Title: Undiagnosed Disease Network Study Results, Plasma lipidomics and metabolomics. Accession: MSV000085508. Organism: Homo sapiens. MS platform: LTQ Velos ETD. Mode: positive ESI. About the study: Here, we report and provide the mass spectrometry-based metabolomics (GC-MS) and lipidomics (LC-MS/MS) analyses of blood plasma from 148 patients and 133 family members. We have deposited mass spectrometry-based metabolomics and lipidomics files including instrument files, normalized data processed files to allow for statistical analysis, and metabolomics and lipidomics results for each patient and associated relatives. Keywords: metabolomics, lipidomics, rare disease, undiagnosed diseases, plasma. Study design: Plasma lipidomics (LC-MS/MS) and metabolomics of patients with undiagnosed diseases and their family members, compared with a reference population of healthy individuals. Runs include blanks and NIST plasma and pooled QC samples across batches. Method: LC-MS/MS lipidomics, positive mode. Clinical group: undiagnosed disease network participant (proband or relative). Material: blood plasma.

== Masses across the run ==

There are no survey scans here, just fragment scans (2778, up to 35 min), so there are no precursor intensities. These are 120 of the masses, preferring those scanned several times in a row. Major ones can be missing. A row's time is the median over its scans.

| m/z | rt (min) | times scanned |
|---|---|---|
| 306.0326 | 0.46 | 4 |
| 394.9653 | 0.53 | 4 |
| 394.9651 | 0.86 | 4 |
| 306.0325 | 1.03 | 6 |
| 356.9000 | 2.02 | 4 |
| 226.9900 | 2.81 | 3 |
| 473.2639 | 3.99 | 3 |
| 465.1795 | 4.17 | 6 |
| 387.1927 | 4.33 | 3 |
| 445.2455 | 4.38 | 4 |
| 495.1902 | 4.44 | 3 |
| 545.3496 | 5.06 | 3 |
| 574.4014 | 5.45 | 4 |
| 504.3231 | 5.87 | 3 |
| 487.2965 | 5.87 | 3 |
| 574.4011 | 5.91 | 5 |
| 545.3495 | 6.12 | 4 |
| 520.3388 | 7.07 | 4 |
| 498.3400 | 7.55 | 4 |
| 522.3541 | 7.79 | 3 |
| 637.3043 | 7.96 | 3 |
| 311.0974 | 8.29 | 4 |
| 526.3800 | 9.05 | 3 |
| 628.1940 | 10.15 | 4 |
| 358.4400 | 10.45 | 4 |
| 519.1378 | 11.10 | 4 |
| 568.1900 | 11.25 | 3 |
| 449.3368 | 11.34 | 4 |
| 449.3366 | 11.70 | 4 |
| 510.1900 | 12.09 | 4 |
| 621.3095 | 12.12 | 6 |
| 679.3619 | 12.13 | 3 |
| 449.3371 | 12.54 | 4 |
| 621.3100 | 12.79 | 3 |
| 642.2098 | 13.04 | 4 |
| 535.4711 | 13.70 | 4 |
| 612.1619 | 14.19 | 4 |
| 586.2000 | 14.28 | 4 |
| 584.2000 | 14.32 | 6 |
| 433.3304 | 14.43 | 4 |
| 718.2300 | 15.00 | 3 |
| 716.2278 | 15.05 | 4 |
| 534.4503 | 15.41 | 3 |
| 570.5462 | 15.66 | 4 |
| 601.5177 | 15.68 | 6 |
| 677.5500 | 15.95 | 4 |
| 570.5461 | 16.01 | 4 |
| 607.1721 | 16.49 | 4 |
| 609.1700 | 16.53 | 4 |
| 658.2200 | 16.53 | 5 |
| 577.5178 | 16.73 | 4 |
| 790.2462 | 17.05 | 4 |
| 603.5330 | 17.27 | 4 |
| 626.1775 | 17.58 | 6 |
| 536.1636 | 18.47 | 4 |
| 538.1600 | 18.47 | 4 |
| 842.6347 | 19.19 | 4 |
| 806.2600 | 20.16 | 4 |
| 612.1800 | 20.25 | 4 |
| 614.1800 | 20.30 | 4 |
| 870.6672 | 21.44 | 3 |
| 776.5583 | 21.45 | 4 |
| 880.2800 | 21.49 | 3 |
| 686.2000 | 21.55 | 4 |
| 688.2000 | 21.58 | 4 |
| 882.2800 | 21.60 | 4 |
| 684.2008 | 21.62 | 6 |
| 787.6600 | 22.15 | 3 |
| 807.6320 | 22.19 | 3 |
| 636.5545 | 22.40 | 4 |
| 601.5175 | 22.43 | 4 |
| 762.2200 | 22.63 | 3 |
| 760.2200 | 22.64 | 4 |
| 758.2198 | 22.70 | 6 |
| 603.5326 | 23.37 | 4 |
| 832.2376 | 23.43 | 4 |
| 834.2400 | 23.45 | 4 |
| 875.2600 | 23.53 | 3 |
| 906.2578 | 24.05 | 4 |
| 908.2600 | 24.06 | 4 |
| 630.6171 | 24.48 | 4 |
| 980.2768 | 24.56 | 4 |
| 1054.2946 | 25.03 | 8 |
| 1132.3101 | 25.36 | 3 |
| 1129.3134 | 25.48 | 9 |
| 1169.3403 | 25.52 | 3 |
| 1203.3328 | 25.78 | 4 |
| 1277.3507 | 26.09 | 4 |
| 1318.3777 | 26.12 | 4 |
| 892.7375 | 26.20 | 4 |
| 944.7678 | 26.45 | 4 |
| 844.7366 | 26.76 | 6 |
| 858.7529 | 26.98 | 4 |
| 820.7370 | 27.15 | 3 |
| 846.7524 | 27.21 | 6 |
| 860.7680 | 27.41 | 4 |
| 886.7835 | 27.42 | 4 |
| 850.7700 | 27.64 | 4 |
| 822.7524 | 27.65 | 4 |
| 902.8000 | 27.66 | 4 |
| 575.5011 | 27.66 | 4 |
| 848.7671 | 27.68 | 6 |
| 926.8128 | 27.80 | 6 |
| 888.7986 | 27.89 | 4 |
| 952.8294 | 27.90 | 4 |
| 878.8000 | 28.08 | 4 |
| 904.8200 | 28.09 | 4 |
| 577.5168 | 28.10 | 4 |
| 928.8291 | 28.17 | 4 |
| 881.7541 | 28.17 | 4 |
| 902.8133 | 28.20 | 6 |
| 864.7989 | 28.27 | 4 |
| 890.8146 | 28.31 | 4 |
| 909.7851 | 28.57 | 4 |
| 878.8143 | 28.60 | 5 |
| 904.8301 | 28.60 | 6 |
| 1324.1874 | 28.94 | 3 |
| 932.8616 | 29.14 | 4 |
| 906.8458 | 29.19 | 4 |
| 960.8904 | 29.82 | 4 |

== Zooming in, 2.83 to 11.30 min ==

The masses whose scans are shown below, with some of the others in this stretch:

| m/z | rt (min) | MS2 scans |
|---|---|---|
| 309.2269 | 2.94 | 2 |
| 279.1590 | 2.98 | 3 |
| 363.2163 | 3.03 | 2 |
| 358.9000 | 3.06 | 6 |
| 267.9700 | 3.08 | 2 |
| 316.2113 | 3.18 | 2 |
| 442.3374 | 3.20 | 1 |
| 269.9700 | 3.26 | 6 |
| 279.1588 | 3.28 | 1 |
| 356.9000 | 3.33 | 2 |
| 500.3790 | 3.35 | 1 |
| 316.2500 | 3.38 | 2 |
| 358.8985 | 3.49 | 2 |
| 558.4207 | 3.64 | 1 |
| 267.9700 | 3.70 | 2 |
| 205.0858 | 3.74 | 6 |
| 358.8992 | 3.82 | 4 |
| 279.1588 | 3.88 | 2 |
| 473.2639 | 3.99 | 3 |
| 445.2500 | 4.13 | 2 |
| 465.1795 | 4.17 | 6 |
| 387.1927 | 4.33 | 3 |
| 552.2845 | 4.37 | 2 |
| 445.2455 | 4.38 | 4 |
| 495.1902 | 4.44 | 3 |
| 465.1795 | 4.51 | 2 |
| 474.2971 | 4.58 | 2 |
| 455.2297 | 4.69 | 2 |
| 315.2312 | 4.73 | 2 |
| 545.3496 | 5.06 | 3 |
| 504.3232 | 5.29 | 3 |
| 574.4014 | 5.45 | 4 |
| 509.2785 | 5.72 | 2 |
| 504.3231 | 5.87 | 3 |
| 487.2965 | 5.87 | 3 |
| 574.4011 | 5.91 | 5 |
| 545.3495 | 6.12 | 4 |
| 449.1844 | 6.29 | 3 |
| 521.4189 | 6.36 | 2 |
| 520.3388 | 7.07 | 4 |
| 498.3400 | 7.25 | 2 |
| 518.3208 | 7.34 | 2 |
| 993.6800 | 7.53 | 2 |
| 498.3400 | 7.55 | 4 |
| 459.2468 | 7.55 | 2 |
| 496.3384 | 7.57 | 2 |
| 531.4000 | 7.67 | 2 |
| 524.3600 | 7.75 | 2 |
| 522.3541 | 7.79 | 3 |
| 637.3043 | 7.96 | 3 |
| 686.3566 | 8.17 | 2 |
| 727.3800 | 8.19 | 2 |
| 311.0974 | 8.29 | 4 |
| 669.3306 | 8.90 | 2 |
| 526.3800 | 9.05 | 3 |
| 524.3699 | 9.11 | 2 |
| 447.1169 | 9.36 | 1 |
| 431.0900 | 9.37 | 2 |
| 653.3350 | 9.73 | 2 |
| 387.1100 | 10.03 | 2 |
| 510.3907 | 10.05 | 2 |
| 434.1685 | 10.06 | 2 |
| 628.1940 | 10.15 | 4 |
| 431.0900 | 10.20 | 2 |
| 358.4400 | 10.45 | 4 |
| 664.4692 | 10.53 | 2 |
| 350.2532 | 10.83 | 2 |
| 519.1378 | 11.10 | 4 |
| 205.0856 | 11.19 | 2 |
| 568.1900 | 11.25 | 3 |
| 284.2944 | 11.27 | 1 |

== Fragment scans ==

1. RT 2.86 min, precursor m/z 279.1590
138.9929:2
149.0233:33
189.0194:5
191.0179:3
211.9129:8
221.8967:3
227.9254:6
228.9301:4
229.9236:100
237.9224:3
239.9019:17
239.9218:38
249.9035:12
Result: Tentative composition C16H23O4+. Some main peaks are unassigned, so the spectrum may be mixed.

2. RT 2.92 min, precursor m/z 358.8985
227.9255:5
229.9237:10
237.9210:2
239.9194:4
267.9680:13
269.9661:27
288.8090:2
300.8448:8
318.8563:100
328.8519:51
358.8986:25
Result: Reads as inorganic or metal-containing ion. (p = 0.80)

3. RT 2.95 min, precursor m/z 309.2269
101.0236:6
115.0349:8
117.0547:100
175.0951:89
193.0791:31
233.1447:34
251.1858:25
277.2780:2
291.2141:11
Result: Tentative composition C15H33O6+. A better scan would help confirm this. Some main peaks are unassigned, so the spectrum may be mixed.

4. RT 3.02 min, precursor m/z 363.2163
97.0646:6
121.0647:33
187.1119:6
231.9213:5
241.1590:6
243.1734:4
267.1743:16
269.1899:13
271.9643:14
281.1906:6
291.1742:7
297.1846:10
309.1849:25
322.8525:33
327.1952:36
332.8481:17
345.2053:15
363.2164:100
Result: Tentatively Hydrocortisone, CC12CCC(=O)C=C1CCC1C2C(O)CC2(C)C1CCC2(O)C(=O)CO (C21H30O5, [M+H]+). (p = 0.57). Class: Steroids and steroid derivatives.
Chance of each structure for C21H30O5 [M+H]+:
- 57% Hydrocortisone, CC12CCC(=O)C=C1CCC1C2C(O)CC2(C)C1CCC2(O)C(=O)CO
- 12% CC12CCC(=O)C=C1CCC1(O)C2CCC2(C)C1CCC2(O)C(=O)CO
- 6% CC12CCC(=O)C=C1CCC1C3CCC(O)(C(=O)CO)C3(C)CCC12O
- 6% CC12CCC(=O)C=C1CCC1C2C(O)CC2(C)C1CCC21OC1(O)CO
- 6% 18-hydroxycorticosterone, CC12CCC(=O)C=C1CCC1C2C(O)CC2(CO)C(C(=O)CO)CCC12
- 13% something else
Peaks:
- m/z 363.2164 C21H31O5+ precursor
- m/z 345.2053 C21H29O4+ loss of H2O
- m/z 327.1952 C21H27O3+ loss of 2 H2O
- m/z 309.1849 C21H25O2+ loss of 3 H2O
- m/z 297.1846 C20H25O2+
- m/z 291.1742 C21H23O+
- m/z 281.1906 C20H25O+
- m/z 269.1899 C19H25O+ loss of C2H6O4
- m/z 267.1743 C19H23O+
- m/z 243.1734 C17H23O+ loss of C4H8O4
- m/z 241.1590 C17H21O+ loss of C4H10O4
- m/z 187.1119 C13H15O+ loss of C8H16O4
- m/z 121.0647 C8H9O+
- m/z 97.0646 C6H9O+

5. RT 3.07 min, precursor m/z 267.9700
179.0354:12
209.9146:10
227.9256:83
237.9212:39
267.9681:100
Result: Reads as inorganic or metal-containing ion. (p = 0.80)

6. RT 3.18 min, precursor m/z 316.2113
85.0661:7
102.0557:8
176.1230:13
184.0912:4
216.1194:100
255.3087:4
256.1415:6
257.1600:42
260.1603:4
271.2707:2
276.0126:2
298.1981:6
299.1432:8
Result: Tentative composition C16H30NO5+. A better scan would help confirm this. Some main peaks are unassigned, so the spectrum may be mixed.

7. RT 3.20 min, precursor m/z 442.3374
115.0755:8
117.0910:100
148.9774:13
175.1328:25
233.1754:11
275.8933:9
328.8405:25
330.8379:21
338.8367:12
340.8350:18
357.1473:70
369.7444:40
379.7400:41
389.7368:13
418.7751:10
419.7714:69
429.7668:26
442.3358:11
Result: Tentatively PPG (7), CC(O)COC(C)COC(C)COC(C)COC(C)COC(C)COC(C)CO (C21H44O8, [M+NH4]+). Some main peaks are unassigned, so the spectrum may be mixed.

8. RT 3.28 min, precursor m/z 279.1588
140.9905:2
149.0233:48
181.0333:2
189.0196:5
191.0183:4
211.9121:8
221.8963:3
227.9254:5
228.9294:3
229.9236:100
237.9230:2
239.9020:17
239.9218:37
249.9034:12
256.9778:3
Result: Tentative composition C16H23O4+. Some main peaks are unassigned, so the spectrum may be mixed.

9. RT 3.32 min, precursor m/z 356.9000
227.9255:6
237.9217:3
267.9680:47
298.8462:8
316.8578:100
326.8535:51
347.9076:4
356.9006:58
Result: Reads as inorganic or metal-containing ion. (p = 0.80)

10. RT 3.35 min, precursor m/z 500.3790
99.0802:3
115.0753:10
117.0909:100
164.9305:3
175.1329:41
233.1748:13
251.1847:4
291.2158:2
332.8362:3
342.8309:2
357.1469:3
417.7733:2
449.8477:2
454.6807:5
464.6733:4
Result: Likely PPG (8), CC(O)COC(C)COC(C)COC(C)COC(C)COC(C)COC(C)COC(C)CO (C24H50O9, [M+NH4]+). (p = 0.75). Class: Organooxygen compounds.
Chance of each structure for C24H50O9 [M+NH4]+:
- 75% PPG (8), CC(O)COC(C)COC(C)COC(C)COC(C)COC(C)COC(C)COC(C)CO
- 5% OCCCOCCCOCCCOCCCOCCCOCCCOCCCOCCCO
- 4% CC(O)COC(C)COC(C)COC(C)COCC(C)OCC(C)OCC(C)OCC(C)O
- 16% something else
Peaks:
- m/z 251.1847 C12H27O5+
- m/z 233.1748 C12H25O4+
- m/z 175.1329 C9H19O3+
- m/z 117.0909 C6H13O2+
- m/z 115.0753 C6H11O2+

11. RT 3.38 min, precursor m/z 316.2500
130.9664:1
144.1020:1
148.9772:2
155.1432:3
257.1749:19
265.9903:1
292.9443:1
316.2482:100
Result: Low-mass fragments fit 155.1432 C10H19O+, 144.1020 C7H14NO2+. No confident formula. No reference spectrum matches.

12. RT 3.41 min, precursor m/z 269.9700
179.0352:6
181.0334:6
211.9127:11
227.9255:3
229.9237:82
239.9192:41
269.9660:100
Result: Reads as inorganic or metal-containing ion. (p = 0.80)

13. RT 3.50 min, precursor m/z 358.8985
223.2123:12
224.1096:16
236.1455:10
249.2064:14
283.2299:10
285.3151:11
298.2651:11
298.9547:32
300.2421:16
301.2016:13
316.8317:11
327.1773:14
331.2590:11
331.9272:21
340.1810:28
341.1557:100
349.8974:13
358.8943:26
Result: Reads as inorganic or metal-containing ion. A better scan would help confirm this. (p = 0.78)

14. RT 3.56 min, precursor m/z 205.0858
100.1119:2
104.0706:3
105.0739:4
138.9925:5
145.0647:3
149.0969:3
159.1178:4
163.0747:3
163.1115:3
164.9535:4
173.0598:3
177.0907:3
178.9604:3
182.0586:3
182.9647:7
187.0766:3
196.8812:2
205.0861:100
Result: Tentative composition C12H13O3+. A better scan would help confirm this.

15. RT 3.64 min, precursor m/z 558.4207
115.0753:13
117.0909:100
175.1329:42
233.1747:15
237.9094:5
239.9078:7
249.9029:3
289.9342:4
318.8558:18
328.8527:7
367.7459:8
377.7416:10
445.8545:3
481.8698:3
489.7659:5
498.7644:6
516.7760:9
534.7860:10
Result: Tentatively PPG (9), CC(O)COC(C)COC(C)COC(C)COC(C)COC(C)COC(C)COC(C)COC(C)CO (C27H56O10, [M+NH4]+). (p = 0.57). Class: Organooxygen compounds.
Chance of each structure for C27H56O10 [M+NH4]+:
- 57% PPG (9), CC(O)COC(C)COC(C)COC(C)COC(C)COC(C)COC(C)COC(C)COC(C)CO
- 43% something else
Peaks:
- m/z 233.1747 C12H25O4+
- m/z 175.1329 C9H19O3+
- m/z 117.0909 C6H13O2+
- m/z 115.0753 C6H11O2+

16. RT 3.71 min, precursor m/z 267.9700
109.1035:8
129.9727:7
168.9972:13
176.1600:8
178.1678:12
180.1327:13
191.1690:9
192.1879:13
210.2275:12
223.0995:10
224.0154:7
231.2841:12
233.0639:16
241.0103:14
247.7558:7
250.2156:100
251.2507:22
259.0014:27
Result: Reads as inorganic or metal-containing ion. A better scan would help confirm this. (p = 0.78)

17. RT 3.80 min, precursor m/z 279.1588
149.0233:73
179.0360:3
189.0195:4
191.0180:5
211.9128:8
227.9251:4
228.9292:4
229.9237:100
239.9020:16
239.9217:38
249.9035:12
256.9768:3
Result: Tentative composition C16H23O4+. Some main peaks are unassigned, so the spectrum may be mixed.

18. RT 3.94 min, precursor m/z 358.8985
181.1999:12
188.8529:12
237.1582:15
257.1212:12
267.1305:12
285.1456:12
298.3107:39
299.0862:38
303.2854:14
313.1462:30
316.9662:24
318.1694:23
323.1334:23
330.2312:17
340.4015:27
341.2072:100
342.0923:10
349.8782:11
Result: Reads as inorganic or metal-containing ion. A better scan would help confirm this. (p = 0.78)

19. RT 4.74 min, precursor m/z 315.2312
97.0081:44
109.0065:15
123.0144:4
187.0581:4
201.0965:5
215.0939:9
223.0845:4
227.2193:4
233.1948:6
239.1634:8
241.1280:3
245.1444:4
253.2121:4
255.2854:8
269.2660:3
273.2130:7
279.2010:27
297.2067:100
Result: Ion formula C21H31O2+; adduct and structure open. A better scan would help confirm this. Some main peaks are unassigned, so the spectrum may be mixed.

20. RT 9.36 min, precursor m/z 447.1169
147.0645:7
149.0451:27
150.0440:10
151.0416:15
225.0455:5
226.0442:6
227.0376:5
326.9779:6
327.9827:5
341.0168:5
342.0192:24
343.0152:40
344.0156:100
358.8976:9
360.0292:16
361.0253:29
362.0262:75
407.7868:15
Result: No confident formula. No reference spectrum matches.

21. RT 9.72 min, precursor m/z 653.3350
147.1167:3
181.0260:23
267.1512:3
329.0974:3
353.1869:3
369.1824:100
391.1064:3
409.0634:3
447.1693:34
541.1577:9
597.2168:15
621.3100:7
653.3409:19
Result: Tentative formulas, best first: C34H55O8P2+ 0.08. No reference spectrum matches.

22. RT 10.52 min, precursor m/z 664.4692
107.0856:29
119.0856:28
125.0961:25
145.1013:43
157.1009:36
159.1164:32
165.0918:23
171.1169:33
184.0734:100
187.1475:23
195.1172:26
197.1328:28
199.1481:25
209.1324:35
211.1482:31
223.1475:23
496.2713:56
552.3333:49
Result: Low-mass fragments fit 171.1169 C13H15+, 159.1164 C12H15+, 157.1009 C12H13+, 145.1013 C11H13+, 125.0961 C8H13O+, 119.0856 C9H11+, 107.0856 C8H11+. No confident formula. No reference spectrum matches.

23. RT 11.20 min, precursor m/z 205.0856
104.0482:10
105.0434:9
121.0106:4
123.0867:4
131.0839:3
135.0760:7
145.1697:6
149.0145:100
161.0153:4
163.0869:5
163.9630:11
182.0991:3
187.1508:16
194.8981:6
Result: Tentative composition C12H13O3+. A better scan would help confirm this. Some main peaks are unassigned, so the spectrum may be mixed.

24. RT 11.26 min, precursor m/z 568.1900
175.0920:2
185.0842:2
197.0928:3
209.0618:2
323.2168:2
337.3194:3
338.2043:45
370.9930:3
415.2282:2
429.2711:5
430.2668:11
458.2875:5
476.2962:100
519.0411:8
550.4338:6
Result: Reads as siloxane background ion. A better scan would help confirm this. (p = 0.93)

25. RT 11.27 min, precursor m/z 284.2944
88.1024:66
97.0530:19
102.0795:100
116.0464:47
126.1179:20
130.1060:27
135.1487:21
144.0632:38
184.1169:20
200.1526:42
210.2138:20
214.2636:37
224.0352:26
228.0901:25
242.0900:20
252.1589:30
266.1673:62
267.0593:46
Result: Tentative composition C18H38NO+. Some main peaks are unassigned, so the spectrum may be mixed.

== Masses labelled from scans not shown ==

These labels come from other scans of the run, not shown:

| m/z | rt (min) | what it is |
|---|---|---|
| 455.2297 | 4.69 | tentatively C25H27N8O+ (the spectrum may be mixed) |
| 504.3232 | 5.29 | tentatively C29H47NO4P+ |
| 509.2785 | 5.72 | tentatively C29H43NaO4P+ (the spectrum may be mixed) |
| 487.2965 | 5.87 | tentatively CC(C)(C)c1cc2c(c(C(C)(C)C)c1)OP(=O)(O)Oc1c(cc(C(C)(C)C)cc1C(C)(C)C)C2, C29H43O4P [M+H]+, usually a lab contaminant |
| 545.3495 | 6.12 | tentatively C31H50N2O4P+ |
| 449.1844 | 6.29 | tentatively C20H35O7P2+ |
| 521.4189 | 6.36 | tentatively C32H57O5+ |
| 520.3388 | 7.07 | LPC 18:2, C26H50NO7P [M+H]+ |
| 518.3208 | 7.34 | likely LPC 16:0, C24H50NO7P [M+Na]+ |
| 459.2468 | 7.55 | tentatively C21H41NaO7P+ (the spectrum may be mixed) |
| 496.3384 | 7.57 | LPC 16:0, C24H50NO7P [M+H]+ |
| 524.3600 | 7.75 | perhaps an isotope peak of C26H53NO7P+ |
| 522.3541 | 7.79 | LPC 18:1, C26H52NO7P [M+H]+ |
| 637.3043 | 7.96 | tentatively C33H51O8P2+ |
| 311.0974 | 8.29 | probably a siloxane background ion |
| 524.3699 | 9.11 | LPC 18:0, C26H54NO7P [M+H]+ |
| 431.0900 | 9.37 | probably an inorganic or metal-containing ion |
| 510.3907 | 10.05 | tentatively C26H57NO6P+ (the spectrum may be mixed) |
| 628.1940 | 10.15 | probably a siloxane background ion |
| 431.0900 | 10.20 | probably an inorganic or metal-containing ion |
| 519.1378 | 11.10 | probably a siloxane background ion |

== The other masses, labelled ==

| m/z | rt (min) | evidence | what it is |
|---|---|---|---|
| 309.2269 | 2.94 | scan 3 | tentatively C15H33O6+ (the spectrum may be mixed) |
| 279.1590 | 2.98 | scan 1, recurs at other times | tentatively C16H23O4+ (the spectrum may be mixed) (perhaps background, or a peak's tail) |
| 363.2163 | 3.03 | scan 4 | tentatively Hydrocortisone, C21H30O5 [M+H]+ |
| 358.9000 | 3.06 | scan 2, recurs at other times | probably an inorganic or metal-containing ion (perhaps background, or a peak's tail) |
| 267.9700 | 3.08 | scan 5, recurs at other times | probably an inorganic or metal-containing ion (perhaps background, or a peak's tail) |
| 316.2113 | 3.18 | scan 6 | tentatively C16H30NO5+ (the spectrum may be mixed) |
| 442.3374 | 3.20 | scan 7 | tentatively PPG (7), C21H44O8 [M+NH4]+ (the spectrum may be mixed), usually a lab contaminant |
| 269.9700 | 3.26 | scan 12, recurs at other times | probably an inorganic or metal-containing ion (perhaps background, or a peak's tail) |
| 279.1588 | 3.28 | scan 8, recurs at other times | tentatively C16H23O4+ (the spectrum may be mixed) (perhaps background, or a peak's tail) |
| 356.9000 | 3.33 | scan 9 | probably an inorganic or metal-containing ion |
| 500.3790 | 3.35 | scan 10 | likely PPG (8), C24H50O9 [M+NH4]+, usually a lab contaminant |
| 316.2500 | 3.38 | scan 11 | unlabelled |
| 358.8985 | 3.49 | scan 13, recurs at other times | probably an inorganic or metal-containing ion (perhaps background, or a peak's tail) |
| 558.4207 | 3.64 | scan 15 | tentatively PPG (9), C27H56O10 [M+NH4]+, usually a lab contaminant |
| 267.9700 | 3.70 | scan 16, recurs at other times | probably an inorganic or metal-containing ion (perhaps background, or a peak's tail) |
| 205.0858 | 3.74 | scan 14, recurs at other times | tentatively C12H13O3+ (perhaps background, or a peak's tail) |
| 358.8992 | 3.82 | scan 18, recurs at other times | probably an inorganic or metal-containing ion (perhaps background, or a peak's tail) |
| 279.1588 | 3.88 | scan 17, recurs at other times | tentatively C16H23O4+ (the spectrum may be mixed) (perhaps background, or a peak's tail) |
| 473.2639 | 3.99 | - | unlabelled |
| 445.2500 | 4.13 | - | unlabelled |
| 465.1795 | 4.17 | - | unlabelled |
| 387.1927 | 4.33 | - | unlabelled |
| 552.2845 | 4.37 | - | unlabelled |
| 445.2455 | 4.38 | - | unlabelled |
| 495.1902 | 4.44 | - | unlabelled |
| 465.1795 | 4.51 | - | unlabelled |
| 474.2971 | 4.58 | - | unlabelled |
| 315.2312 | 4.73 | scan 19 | probably C21H31O2+ (the spectrum may be mixed) |
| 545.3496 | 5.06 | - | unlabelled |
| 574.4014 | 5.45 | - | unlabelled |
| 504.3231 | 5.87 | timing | probably [M+NH4]+ of the molecule that gives 487.2965 (C29H43O4P), usually a lab contaminant |
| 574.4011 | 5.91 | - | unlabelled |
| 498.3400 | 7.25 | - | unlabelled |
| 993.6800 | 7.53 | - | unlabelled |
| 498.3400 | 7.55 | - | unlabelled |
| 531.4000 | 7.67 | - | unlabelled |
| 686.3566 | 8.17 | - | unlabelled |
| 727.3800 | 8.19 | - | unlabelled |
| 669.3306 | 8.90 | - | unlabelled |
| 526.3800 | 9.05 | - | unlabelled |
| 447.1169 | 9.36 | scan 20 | unlabelled |
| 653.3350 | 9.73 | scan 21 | unlabelled |
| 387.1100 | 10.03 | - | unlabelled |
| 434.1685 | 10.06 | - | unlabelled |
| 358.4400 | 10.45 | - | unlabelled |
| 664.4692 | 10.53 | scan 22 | unlabelled |
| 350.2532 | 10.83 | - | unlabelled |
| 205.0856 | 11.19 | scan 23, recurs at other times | tentatively C12H13O3+ (the spectrum may be mixed) (perhaps background, or a peak's tail) |
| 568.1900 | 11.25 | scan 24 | probably a siloxane background ion |
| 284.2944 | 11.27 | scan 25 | tentatively C18H38NO+ (the spectrum may be mixed) |

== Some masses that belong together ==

- At 5.87 min, 2 masses probably come from one molecule, tentatively CC(C)(C)c1cc2c(c(C(C)(C)C)c1)OP(=O)(O)Oc1c(cc(C(C)(C)C)cc1C(C)(C)C)C2 (C29H43O4P), usually a lab contaminant: 487.2965 [M+H]+ and 504.3231 [M+NH4]+.